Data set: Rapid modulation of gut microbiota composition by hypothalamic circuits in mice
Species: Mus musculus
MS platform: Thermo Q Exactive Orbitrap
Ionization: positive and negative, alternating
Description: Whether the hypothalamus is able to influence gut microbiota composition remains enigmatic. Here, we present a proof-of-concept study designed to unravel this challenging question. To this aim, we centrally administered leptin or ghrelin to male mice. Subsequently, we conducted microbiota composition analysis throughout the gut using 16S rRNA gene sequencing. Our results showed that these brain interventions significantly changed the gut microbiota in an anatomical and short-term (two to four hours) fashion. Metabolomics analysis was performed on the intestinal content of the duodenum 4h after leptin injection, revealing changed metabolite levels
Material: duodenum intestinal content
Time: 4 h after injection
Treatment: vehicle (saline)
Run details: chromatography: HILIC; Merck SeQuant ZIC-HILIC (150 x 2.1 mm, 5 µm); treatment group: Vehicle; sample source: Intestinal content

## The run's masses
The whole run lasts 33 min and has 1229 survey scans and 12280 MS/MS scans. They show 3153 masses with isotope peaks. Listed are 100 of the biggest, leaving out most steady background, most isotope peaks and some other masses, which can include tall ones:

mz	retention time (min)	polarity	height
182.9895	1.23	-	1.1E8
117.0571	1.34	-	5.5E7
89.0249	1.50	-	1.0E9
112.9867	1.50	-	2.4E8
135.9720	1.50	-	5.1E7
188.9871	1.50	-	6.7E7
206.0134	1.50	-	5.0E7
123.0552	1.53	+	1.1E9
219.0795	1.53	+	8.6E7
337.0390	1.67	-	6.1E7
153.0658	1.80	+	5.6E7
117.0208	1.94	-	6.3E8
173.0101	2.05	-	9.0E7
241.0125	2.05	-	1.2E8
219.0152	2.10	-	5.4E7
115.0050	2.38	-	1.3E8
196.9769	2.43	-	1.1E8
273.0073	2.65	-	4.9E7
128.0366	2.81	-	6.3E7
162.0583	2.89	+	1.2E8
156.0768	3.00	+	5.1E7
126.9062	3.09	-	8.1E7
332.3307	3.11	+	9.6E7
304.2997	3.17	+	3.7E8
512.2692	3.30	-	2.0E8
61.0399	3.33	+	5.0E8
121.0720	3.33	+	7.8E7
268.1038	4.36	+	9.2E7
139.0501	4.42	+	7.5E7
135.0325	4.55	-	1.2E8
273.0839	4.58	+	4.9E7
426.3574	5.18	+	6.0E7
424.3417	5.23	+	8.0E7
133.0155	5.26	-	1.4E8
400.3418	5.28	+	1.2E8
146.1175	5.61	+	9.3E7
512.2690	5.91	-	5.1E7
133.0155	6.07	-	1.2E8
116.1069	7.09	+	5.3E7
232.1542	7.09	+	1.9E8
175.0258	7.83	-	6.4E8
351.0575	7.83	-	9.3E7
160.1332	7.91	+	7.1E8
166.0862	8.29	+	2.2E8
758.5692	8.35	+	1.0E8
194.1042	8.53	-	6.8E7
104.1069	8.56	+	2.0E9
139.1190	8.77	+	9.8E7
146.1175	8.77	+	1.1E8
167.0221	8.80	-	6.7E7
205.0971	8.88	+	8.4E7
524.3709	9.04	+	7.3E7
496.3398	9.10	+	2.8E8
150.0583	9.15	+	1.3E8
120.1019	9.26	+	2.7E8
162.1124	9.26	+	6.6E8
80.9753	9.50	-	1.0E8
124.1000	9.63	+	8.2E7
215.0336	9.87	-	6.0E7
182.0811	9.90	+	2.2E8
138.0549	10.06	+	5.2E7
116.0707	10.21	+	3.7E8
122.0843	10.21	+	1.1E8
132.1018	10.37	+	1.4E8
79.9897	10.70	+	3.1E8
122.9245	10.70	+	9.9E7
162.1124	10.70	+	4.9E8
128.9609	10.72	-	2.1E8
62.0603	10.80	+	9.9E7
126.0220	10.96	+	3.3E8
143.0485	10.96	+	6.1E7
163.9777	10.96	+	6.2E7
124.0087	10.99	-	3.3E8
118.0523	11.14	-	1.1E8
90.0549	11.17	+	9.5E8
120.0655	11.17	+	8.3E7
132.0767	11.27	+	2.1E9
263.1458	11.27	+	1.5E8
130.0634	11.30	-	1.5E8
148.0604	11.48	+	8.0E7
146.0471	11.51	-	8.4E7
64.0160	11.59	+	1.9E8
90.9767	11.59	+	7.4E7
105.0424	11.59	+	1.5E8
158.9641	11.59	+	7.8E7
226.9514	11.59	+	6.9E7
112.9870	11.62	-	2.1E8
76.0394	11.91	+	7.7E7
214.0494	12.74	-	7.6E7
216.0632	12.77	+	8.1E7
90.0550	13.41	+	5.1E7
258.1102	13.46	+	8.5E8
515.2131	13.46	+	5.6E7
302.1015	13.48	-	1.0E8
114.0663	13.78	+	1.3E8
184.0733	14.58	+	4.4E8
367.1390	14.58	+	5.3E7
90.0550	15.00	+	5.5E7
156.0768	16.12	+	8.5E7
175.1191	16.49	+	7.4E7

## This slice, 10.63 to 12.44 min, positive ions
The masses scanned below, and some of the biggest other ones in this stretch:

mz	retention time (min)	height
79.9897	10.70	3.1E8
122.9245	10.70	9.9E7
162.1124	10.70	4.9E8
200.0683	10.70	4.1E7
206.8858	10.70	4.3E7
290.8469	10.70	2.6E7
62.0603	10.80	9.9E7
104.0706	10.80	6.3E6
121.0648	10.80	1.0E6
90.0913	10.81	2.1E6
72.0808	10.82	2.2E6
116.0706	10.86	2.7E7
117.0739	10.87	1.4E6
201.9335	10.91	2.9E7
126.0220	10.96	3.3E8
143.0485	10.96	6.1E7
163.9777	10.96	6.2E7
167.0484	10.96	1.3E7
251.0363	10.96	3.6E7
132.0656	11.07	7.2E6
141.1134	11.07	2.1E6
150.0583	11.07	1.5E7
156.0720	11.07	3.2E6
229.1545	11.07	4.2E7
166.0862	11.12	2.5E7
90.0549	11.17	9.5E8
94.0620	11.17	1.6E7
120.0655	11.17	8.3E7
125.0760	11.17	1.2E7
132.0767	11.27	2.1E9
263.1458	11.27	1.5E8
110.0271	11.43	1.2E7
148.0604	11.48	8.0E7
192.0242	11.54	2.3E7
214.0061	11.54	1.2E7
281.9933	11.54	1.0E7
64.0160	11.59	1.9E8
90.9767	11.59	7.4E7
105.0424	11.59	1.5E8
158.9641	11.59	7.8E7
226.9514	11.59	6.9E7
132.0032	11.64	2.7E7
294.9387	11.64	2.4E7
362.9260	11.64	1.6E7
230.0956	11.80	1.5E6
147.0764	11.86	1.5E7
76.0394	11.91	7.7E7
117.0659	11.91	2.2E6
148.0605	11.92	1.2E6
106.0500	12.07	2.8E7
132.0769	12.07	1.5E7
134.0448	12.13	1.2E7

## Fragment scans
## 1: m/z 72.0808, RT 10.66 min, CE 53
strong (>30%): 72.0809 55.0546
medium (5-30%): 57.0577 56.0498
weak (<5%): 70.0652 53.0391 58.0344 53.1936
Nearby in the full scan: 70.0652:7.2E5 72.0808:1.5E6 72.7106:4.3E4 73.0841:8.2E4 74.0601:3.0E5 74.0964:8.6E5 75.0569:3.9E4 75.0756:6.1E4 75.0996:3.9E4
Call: Ion formula C4H10N+; adduct and structure open. May be an in-source fragment. (p = 1.00).
Annotated peaks:
  72.0809 precursor
  56.0498 C3H6N+ loss of CH4
  55.0546 C4H7+ loss of NH3

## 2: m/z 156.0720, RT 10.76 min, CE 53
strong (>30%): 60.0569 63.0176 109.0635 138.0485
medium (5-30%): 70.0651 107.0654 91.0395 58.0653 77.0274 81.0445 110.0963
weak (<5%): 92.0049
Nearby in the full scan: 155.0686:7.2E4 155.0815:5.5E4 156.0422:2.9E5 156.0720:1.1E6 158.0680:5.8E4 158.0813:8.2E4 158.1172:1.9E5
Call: Small ions: 110.0963 C7H12N+, 81.0445 C4H5N2+.

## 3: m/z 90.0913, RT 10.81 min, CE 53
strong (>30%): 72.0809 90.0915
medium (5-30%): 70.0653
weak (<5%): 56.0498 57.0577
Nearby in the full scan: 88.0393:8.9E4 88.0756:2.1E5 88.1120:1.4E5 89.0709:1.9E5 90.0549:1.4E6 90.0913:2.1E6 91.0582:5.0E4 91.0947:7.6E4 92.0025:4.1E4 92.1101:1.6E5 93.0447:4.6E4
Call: Likely Dimethylethanolamine, CN(C)CCO (C4H11NO, [M+H]+). (p = 0.77). Likely class: Organonitrogen compounds.
Annotated peaks:
  90.0915 precursor
  72.0809 C4H10N+ loss of H2O
Ranked candidates for C4H11NO [M+H]+:
  Dimethylethanolamine, CN(C)CCO: 0.77
  not listed: 0.23

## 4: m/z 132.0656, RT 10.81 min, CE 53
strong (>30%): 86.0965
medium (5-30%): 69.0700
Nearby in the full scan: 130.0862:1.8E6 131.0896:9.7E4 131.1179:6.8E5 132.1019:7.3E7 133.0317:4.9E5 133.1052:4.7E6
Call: Best ion formula, uncertain: C5H10NO3+. A better scan would help confirm this. Much of the strong signal is not assigned to this ion. The spectrum may be mixed.

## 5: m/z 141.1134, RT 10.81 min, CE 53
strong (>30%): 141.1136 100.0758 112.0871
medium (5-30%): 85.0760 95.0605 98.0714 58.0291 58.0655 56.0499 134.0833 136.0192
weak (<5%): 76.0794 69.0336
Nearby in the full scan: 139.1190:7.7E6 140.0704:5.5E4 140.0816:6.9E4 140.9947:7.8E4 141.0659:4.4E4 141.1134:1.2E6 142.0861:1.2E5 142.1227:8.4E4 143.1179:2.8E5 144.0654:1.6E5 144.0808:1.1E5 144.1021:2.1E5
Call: Ion formula C6H13N4+; adduct and structure open. (p = 0.99). Likely class: Diazinanes.
Annotated peaks:
  141.1136 precursor
  112.0871 C5H10N3+ loss of CH3N
  98.0714 C4H8N3+ loss of C2H5N
  95.0605 C5H7N2+ loss of CH6N2
  85.0760 C4H9N2+ loss of C2H4N2
  58.0655 C3H8N+ loss of C3H5N3
  56.0499 C3H6N+ loss of C3H7N3

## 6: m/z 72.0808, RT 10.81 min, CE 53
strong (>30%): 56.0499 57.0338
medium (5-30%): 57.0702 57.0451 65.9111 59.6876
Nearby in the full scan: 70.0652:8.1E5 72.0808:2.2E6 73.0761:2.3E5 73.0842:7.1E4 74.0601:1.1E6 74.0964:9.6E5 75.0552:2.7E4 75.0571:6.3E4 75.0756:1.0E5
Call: Ion C4H10N+, likely [M+H]+ of C4H9N; structure open.

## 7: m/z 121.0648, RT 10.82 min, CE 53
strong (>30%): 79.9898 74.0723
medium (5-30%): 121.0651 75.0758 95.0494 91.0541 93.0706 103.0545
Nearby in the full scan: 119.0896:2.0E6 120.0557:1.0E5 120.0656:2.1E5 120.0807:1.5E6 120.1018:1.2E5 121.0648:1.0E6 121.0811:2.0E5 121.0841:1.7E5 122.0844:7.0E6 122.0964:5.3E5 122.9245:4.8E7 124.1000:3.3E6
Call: Ion formula C8H9O+; adduct and structure open. Much of the strong signal is not assigned to this ion.

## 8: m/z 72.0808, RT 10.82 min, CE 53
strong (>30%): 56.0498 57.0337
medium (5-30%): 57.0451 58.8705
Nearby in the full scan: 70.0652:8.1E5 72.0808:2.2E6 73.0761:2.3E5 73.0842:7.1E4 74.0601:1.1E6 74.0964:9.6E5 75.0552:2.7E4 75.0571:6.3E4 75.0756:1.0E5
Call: Ion C4H10N+, likely [M+H]+ of C4H9N; structure open. (p = 0.80).
Annotated peaks:
  56.0498 C3H6N+ loss of CH4
Ranked candidates for C4H9N [M+H]+:
  Pyrrolidine, C1CCNC1: 0.24
  3-Buten-1-amine, C=CCCN: 0.05
  N-methylprop-2-en-1-amine, C=CCNC: 0.04
  N-methylcyclopropanamine, CNC1CC1: 0.03
  not listed: 0.64

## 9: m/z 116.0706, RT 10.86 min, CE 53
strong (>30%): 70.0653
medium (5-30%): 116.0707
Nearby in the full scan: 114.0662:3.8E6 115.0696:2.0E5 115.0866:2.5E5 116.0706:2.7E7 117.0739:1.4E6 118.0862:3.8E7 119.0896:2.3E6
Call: Ion C5H10NO2+, likely [M+H]+ of C5H9NO2; structure open. (p = 0.78). Likely class: Carboxylic acids and derivatives. A better scan would help confirm this.
Annotated peaks:
  116.0707 precursor
  70.0653 C4H8N+ loss of CH2O2
Ranked candidates for C5H9NO2 [M+H]+:
  Proline, O=C(O)C1CCCN1: 0.31
  not listed: 0.69

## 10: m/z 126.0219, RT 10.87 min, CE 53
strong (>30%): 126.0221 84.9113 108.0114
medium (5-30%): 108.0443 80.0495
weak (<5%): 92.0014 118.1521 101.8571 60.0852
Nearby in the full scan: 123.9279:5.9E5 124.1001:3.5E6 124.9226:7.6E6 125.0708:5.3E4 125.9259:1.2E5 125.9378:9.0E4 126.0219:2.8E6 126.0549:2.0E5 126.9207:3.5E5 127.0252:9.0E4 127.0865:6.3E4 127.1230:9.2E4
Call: Ion formula C2H8NO3S+; adduct and structure open.

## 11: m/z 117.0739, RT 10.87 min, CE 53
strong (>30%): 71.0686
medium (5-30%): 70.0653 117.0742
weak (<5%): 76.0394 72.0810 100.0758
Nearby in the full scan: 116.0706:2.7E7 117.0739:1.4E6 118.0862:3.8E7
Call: Ion formula C5H10NO2+; adduct and structure open. The selected precursor is its M+1 isotope peak.

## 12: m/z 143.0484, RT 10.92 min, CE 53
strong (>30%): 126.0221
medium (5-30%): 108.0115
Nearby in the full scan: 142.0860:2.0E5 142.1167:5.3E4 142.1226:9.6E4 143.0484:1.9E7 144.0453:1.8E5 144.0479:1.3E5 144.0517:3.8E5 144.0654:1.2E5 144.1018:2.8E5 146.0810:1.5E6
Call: Likely Taurine, NCCS(=O)(=O)O (C2H7NO3S, [M+NH4]+). (p = 0.78).
Annotated peaks:
  126.0221 C2H8NO3S+ loss of NH3
  108.0115 C2H6NO2S+ loss of H2O + NH3
Ranked candidates for C2H7NO3S [M+NH4]+:
  Taurine, NCCS(=O)(=O)O: 0.78
  not listed: 0.22

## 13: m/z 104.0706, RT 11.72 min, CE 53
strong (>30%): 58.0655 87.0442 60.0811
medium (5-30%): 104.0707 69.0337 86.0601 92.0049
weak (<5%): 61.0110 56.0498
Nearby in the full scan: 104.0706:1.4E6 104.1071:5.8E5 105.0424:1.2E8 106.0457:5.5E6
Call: Ion C4H10NO2+, likely [M+H]+ of C4H9NO2; structure open. (p = 0.88).
Annotated peaks:
  104.0707 precursor
  87.0442 C4H7O2+ loss of NH3
  86.0601 C4H8NO+ loss of H2O
  69.0337 C4H5O+ loss of H2O + NH3
  60.0811 C3H10N+ loss of CO2
  58.0655 C3H8N+ loss of CH2O2

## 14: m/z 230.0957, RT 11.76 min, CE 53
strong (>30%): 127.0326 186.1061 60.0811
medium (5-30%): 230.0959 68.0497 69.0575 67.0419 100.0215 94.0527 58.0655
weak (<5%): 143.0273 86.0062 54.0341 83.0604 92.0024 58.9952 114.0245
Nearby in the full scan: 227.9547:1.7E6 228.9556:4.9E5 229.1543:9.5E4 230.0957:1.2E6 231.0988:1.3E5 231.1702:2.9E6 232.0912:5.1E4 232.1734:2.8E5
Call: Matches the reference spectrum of Ergothioneine. Formula C9H16N3O2S, ion [M]+, structure C[N+](C)(C)C(Cc1c[nH]c(=S)[nH]1)C(=O)O. (Carboxylic acids and derivatives).
Annotated peaks:
  230.0959 precursor
  186.1061 C8H16N3S+ loss of CO2
  143.0273 C5H7N2OS+ loss of C4H9NO
  127.0326 C5H7N2S+ loss of C4H9NO2
  100.0215 C4H6NS+ loss of C5H10N2O2
  86.0062 C3H4NS+ loss of C6H12N2O2
  83.0604 C4H7N2+ loss of C5H9NO2S
  68.0497 C4H6N+ loss of C5H10N2O2S
  60.0811 C3H10N+ protonated trimethylamine
  58.9952 C2H3S+ loss of C7H13N3O2
  58.0655 C3H8N+ loss of C6H8N2O2S

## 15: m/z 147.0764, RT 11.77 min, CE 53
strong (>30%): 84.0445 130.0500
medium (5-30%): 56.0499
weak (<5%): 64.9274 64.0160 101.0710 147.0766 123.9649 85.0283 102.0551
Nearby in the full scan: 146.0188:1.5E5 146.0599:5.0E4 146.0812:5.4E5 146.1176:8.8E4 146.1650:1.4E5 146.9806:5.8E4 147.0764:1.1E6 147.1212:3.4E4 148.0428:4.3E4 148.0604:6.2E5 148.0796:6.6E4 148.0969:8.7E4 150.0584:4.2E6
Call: [M+H]+, C5H10N2O3, N=C(O)CCC(N)C(=O)O, Glutamine [level 2]. Compound class: Organic acids and derivatives / Carboxylic acids and derivatives.
Annotated peaks:
  147.0766 precursor
  130.0500 C5H8NO3+ loss of NH3
  102.0551 C4H8NO2+ loss of CH3NO
  101.0710 C4H9N2O+ loss of CH2O2
  85.0283 C4H5O2+ loss of CH6N2O
  84.0445 C4H6NO+ loss of CH5NO2
  56.0499 C3H6N+ loss of C2H5NO3

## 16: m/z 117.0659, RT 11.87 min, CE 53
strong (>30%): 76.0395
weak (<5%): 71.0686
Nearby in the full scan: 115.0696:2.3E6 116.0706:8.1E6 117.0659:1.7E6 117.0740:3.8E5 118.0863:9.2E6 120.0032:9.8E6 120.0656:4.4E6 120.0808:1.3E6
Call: Ion formula C4H9N2O2+; adduct and structure open. (p = 1.00). Likely class: Carboxylic acids and derivatives.
Annotated peaks:
  76.0395 C2H6NO2+ loss of C2H3N

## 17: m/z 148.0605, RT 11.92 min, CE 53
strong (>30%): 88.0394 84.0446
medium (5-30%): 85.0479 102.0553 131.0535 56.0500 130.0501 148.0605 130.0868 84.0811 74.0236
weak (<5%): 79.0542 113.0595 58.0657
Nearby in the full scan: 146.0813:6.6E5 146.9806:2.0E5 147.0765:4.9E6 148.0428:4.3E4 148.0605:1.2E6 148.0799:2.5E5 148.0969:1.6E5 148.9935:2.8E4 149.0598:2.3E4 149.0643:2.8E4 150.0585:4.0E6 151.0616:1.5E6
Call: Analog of N-acetyl-dl-glutamic acid (CC(=O)NC(CCC(=O)O)C(=O)O); mass difference -42.0106, -C2H2O. 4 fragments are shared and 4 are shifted. Likely C5H9NO4, observed as [M+H]+. The formula is firmer than the structure.
Annotated peaks:
  148.0605 precursor
  130.0501 C5H8NO3+ loss of H2O
  102.0553 C4H8NO2+ loss of CH2O2
  88.0394 C3H6NO2+ loss of C2H4O2
  84.0446 C4H6NO+ loss of CH2O2 + H2O
  74.0236 C2H4NO2+ loss of C3H6O2
  56.0500 C3H6N+ loss of C2H4O4

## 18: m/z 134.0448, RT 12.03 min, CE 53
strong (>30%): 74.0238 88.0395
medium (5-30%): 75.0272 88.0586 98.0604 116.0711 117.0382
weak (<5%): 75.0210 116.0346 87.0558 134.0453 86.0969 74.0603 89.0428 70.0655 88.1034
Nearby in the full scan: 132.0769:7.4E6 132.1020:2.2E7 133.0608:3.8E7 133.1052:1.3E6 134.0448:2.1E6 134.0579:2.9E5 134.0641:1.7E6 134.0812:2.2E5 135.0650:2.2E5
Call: C4H7NO4, seen as [M+H]+; assigned to Aspartic acid, NC(CC(=O)O)C(=O)O. (p = 1.00). Likely class: Carboxylic acids and derivatives.
Annotated peaks:
  134.0453 precursor
  88.0395 C3H6NO2+ loss of CH2O2
  74.0238 C2H4NO2+ loss of C2H4O2
Ranked candidates for C4H7NO4 [M+H]+:
  Aspartic acid, NC(CC(=O)O)C(=O)O: 1.00
  not listed: 0.00

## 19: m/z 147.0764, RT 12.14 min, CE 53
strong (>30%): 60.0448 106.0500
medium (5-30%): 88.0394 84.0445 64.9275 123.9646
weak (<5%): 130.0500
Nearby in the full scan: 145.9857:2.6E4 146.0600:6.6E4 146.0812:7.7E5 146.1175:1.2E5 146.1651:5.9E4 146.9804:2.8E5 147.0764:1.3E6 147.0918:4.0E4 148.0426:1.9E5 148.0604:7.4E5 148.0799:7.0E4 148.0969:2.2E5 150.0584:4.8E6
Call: Ion formula C5H11N2O3+; adduct and structure open. (p = 1.00). Likely class: Carboxylic acids and derivatives.
Annotated peaks:
  130.0500 C5H8NO3+ loss of NH3
  106.0500 C3H8NO3+ loss of C2H3N
  88.0394 C3H6NO2+ loss of C2H5NO
  84.0445 C4H6NO+ loss of CH5NO2
  60.0448 C2H6NO+ loss of C3H5NO2

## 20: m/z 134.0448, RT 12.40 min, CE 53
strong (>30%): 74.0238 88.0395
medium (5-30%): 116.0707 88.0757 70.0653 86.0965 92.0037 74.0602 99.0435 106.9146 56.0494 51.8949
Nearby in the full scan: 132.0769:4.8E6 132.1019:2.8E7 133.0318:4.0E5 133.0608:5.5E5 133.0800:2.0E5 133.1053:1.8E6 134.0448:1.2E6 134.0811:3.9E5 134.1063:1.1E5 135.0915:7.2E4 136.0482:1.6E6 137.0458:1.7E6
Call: C4H7NO4, seen as [M+H]+; assigned to Aspartic acid, NC(CC(=O)O)C(=O)O. (p = 0.92). Likely class: Carboxylic acids and derivatives.
Annotated peaks:
  88.0395 C3H6NO2+ loss of CH2O2
  74.0238 C2H4NO2+ loss of C2H4O2
  56.0494 C3H6N+ loss of CH2O4
Ranked candidates for C4H7NO4 [M+H]+:
  Aspartic acid, NC(CC(=O)O)C(=O)O: 0.92
  not listed: 0.08

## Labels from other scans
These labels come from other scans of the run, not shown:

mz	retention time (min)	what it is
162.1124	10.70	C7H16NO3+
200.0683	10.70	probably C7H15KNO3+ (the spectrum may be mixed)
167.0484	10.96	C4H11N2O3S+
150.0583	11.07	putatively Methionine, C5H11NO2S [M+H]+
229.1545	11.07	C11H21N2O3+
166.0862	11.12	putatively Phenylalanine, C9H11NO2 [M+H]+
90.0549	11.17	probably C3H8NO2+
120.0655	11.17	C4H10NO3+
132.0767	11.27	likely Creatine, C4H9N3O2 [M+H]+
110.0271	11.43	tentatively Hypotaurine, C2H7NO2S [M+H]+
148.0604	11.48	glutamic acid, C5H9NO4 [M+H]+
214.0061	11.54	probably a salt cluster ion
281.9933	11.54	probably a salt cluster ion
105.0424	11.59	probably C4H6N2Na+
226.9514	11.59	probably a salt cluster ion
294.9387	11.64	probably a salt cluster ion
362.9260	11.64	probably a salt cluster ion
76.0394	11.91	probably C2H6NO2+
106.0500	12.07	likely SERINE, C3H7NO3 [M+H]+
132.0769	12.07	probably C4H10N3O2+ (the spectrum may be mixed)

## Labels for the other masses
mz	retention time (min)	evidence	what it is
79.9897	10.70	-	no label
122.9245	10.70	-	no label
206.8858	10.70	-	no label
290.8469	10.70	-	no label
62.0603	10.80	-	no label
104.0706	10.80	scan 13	probably C4H9NO2 [M+H]+
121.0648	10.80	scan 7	probably C8H9O+ (the spectrum may be mixed)
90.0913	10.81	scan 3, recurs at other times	likely Dimethylethanolamine, C4H11NO [M+H]+ (perhaps background, or a peak's tail)
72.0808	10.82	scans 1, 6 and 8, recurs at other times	probably C4H9N [M+H]+ (perhaps background, or a peak's tail)
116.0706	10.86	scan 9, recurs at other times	probably C5H9NO2 [M+H]+ (perhaps background, or a peak's tail)
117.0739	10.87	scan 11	perhaps an isotope peak of C5H10NO2+
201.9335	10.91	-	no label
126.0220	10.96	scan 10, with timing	probably [M+H]+ of the molecule that gives 143.0485 (likely Taurine)
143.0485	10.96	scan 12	likely Taurine, C2H7NO3S [M+NH4]+
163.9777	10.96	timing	probably [M+K]+ of the molecule that gives 143.0485 (likely Taurine)
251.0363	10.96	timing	probably [2M+H]+ of the molecule that gives 143.0485 (likely Taurine)
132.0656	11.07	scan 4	tentatively C5H10NO3+ (the spectrum may be mixed)
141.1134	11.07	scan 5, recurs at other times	C6H13N4+ (perhaps background, or a peak's tail)
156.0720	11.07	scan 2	no label
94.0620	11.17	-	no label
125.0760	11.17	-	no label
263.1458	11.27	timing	probably [2M+H]+ of the molecule that gives 132.0767 (likely Creatine)
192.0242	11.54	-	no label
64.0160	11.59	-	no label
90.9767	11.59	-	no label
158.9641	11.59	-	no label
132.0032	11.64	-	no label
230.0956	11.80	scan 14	putatively Ergothioneine, C9H16N3O2S [M]+
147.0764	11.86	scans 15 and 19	putatively Glutamine, C5H10N2O3 [M+H]+
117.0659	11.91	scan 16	C4H9N2O2+
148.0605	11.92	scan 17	probably C5H9NO4 [M+H]+
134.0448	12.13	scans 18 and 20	Aspartic acid, C4H7NO4 [M+H]+

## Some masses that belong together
- At 10.96 min, 4 masses probably come from one molecule, likely Taurine (C2H7NO3S): 143.0485 [M+NH4]+, 126.0220 [M+H]+, 163.9777 [M+K]+ and 251.0363 [2M+H]+.
- At 11.27 min, 2 masses probably come from one molecule, likely Creatine (C4H9N3O2): 132.0767 [M+H]+ and 263.1458 [2M+H]+.